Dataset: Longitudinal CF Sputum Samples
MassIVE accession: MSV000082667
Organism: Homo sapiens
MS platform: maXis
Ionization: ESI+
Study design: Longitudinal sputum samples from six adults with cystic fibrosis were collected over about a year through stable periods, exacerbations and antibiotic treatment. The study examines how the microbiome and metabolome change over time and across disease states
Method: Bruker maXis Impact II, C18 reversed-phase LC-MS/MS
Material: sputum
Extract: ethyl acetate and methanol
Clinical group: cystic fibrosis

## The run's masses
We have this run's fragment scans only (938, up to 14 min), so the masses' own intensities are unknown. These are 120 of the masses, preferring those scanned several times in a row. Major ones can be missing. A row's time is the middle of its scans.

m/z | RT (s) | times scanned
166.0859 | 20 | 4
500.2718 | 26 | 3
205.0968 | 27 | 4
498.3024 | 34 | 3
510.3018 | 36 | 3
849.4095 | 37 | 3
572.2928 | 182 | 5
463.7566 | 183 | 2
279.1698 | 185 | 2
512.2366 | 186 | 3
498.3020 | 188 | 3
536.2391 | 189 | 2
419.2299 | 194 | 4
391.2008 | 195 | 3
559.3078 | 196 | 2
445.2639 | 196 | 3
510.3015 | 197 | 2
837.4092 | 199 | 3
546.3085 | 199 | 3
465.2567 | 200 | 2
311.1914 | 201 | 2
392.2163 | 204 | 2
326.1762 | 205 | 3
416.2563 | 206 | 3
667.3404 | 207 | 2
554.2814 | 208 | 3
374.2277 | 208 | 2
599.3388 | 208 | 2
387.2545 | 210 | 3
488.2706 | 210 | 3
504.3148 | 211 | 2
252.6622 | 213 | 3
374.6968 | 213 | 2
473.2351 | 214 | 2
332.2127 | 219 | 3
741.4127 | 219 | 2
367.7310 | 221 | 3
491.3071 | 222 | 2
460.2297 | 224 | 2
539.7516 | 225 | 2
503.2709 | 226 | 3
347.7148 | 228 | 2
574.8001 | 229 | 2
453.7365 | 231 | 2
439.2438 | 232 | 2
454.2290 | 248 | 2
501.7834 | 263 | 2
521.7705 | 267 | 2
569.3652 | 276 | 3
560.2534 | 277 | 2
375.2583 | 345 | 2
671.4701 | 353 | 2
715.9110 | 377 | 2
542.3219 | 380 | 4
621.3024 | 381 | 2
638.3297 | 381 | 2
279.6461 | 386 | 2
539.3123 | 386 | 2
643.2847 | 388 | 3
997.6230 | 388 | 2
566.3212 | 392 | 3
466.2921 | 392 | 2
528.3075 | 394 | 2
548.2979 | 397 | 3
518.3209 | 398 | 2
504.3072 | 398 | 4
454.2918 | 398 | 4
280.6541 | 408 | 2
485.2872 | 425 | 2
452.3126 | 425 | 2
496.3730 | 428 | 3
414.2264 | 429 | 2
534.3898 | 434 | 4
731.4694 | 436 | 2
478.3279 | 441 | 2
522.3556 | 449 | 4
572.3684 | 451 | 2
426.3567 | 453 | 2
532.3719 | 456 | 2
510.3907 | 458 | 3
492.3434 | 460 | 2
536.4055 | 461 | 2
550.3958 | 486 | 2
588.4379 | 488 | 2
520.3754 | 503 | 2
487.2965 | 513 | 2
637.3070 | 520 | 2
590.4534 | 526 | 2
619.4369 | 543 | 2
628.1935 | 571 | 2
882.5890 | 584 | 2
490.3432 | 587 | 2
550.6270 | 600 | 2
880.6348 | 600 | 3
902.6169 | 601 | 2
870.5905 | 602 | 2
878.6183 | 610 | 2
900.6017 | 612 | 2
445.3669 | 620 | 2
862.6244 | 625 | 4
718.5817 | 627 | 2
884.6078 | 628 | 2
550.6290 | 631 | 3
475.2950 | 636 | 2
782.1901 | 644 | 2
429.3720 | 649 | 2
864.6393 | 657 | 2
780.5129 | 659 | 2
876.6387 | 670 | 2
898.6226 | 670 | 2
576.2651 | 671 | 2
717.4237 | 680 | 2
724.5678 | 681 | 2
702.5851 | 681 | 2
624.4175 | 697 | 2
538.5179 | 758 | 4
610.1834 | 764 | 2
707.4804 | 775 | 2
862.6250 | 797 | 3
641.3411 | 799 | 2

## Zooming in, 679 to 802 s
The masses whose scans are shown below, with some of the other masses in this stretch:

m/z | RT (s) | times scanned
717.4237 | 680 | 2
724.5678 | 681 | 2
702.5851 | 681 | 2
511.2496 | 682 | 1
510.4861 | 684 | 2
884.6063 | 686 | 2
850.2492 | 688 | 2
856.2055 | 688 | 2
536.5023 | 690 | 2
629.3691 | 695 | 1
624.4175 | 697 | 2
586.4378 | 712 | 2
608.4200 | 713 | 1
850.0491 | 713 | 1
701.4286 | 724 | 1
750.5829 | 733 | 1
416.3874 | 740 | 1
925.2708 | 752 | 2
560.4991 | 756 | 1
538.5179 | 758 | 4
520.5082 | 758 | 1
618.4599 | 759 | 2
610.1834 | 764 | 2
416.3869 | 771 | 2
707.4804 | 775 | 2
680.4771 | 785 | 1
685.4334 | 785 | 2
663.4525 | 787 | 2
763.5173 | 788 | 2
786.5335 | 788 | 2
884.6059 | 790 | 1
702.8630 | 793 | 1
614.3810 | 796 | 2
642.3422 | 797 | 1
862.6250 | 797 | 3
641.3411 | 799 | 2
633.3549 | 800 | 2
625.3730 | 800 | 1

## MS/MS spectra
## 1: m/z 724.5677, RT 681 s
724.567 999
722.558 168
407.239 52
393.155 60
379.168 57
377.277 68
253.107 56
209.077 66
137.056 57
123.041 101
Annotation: Composition C40H79NNaO8+; not identified further. This ion alone may not settle the call.

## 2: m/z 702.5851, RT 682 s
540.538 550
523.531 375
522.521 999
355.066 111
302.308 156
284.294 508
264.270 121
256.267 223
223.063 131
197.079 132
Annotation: Composition C40H80NO8+; not identified further.

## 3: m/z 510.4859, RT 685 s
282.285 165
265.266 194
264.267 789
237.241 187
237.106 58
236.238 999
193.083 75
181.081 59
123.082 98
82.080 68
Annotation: Likely the lipid Cer 32:1;O2 (C32H63NO3, [M+H]+). (p = 0.74).
Annotated peaks: 236.238 = C16H30N+ | 264.267 = C18H34N+

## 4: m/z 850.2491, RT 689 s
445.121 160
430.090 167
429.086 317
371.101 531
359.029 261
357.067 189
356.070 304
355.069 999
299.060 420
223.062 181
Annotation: Likely siloxane background ion. (p = 0.95)

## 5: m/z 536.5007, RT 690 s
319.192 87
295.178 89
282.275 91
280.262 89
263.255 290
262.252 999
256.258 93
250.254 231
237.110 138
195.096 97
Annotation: C34H66NO3+; most likely C34H65NO3 as [M+H]+. No structure assigned. This scan alone may not settle the call. (p = 0.76).
Annotated peaks: 262.252 = C18H32N+

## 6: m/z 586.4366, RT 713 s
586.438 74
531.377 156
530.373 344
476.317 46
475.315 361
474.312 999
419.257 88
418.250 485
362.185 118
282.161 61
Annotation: Best ion formula, uncertain: C38H56N3O2+. This scan alone may not settle the call. (p = 0.77).
Annotated peaks: 362.185 = C22H24N3O2+ | 474.312 = C30H40N3O2+ loss of C8H16 | 530.373 = C34H48N3O2+ loss of C4H8 | 586.438 = C38H56N3O2+ (precursor)

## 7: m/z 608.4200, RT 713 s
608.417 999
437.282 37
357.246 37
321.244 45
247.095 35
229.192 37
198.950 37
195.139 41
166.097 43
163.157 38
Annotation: Best ion formula, uncertain: C36H60NNaO3P+. This ion alone may not settle the call.

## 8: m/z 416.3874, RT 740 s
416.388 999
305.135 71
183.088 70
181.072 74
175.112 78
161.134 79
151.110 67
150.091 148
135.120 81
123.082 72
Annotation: Best ion formula, uncertain: C28H50NO+.

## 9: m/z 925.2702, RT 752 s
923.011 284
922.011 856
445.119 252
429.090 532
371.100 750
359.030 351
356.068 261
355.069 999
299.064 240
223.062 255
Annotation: Likely siloxane background ion. (p = 0.95)

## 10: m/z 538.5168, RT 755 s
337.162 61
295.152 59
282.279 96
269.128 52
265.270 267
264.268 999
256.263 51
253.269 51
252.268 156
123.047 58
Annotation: [M+H]+ of Cer 18:1;O2/16:0, C34H67NO3 (rule-based lipid annotation).
Annotated peaks: 252.268 = C17H34N+ | 256.263 = C16H34NO+ | 264.268 = C18H34N+ | 282.279 = C18H36NO+

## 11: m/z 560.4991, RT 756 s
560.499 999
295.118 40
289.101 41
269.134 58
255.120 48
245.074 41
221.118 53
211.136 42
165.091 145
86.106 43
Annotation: Comes out with scan 10, and together they fit one molecule, C34H67NO3, as [M+H]+ there and [M+Na]+ here. That would make the ion C34H67NNaO3+.

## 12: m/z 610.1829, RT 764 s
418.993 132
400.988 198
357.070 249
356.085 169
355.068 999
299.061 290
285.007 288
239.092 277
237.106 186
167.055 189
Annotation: Likely siloxane background ion. This scan alone may not settle the call. (p = 0.93)

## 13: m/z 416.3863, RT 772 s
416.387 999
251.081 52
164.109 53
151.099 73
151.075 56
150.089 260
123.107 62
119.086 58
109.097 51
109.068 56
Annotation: Best ion formula, uncertain: C28H50NO+. This scan alone may not settle the call.

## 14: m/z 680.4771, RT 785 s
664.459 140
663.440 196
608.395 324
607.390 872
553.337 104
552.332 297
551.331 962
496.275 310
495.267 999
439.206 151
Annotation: Best ion formula, uncertain: C42H67NO4P+. This scan alone may not settle the call.

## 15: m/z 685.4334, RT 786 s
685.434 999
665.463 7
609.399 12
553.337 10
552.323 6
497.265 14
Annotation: Best ion formula, uncertain: C42H63NaO4P+. This ion alone may not settle the call.

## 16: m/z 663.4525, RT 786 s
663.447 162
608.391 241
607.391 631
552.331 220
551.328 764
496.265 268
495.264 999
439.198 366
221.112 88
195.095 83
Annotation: Likely Tris(2,4-di-tert-butylphenyl)phosphate, CC(C)(C)c1ccc(OP(=O)(Oc2ccc(C(C)(C)C)cc2C(C)(C)C)Oc2ccc(C(C)(C)C)cc2C(C)(C)C)c(C(C)(C)C)c1 or a close isomer (C42H63O4P, [M+H]+). (p = 0.72). Class: Organic phosphoric acids and derivatives.
Structure candidates for C42H63O4P [M+H]+, most likely first: Tris(2,4-di-tert-butylphenyl)phosphate, CC(C)(C)c1ccc(OP(=O)(Oc2ccc(C(C)(C)C)cc2C(C)(C)C)Oc2ccc(C(C)(C)C)cc2C(C)(C)C)c(C(C)(C)C)c1, p=40% | other, p=60%
Annotated peaks: 495.264 = C30H40O4P+ loss of C12H24 | 551.328 = C34H48O4P+ loss of C8H16 | 607.391 = C38H56O4P+ loss of C4H8 | 663.447 = C42H64O4P+ (precursor)

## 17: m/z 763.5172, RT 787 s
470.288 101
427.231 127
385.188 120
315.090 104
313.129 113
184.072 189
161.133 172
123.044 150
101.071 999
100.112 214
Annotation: Fragments with one fitting formula: 123.044 C7H7O2+, 101.071 C4H9N2O+, 100.112 C6H14N+.

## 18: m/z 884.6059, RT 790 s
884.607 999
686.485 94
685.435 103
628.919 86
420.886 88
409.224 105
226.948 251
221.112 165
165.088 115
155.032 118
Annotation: Composition C46H87NNaO13+; not identified further. This ion alone may not settle the call.

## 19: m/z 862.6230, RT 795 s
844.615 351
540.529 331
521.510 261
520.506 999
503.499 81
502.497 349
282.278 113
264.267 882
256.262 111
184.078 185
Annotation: Likely the lipid Hex2Cer 34:1;O2 (C46H87NO13, [M+H]+). (p = 0.87).
Annotated peaks: 282.278 = C18H36NO+ | 502.497 = C34H64NO+ | 520.506 = C34H66NO2+ | 844.615 = C46H86NO12+ loss of H2O

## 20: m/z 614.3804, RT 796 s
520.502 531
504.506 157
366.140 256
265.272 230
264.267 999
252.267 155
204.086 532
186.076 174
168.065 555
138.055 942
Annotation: Fragments with one fitting formula: 168.065 C8H10NO3+, 138.055 C7H8NO2+.

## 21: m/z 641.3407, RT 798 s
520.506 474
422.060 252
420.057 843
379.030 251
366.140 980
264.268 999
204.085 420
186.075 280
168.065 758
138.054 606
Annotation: Fragments with one fitting formula: 168.065 C8H10NO3+.

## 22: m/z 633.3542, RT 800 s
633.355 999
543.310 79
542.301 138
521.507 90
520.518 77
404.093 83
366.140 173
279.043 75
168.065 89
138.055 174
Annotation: Fragments with one fitting formula: 168.065 C8H10NO3+, 138.055 C7H8NO2+.

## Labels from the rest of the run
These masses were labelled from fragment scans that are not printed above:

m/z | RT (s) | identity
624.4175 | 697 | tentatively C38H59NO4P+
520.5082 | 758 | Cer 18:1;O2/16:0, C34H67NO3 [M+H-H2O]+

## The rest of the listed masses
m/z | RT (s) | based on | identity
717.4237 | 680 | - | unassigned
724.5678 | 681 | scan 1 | probably C40H79NNaO8+
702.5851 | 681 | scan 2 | probably C40H80NO8+
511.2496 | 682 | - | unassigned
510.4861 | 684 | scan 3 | likely Cer 32:1;O2, C32H63NO3 [M+H]+
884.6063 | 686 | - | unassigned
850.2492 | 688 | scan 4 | probably a siloxane background ion
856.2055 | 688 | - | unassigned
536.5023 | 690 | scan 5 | probably C34H65NO3 [M+H]+
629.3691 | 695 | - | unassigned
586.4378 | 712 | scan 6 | tentatively C38H56N3O2+
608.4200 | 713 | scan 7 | tentatively C36H60NNaO3P+
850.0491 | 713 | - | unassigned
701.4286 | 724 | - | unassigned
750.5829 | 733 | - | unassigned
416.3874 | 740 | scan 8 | tentatively C28H50NO+
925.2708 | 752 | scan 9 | probably a siloxane background ion
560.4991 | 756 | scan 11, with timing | probably [M+Na]+ of the molecule that gives 538.5179 (Cer 18:1;O2/16:0)
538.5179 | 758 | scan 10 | Cer 18:1;O2/16:0, C34H67NO3 [M+H]+
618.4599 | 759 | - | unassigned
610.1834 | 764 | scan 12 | probably a siloxane background ion
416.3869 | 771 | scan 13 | tentatively C28H50NO+
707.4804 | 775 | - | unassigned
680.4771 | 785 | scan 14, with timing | probably [M+NH4]+ of the molecule that gives 663.4525 (likely Tris(2,4-di-tert-butylphenyl)phosphate or an isomer), usually a lab contaminant
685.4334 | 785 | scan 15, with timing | probably [M+Na]+ of the molecule that gives 663.4525 (likely Tris(2,4-di-tert-butylphenyl)phosphate or an isomer), usually a lab contaminant
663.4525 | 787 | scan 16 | likely Tris(2,4-di-tert-butylphenyl)phosphate or an isomer, C42H63O4P [M+H]+, usually a lab contaminant
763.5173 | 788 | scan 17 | unassigned
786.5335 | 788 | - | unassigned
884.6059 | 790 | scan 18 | probably C46H87NNaO13+
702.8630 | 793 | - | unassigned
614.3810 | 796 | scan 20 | unassigned
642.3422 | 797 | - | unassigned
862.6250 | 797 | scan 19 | likely Hex2Cer 34:1;O2, C46H87NO13 [M+H]+
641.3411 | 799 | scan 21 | unassigned
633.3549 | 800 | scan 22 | unassigned
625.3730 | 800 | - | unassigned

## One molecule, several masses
- At 758 s, 2 masses probably come from one molecule, Cer 18:1;O2/16:0 (C34H67NO3): 538.5179 [M+H]+ and 560.4991 [M+Na]+.
- At 787 s, 3 masses probably come from one molecule, likely Tris(2,4-di-tert-butylphenyl)phosphate or an isomer (C42H63O4P), usually a lab contaminant: 663.4525 [M+H]+, 685.4334 [M+Na]+ and 680.4771 [M+NH4]+.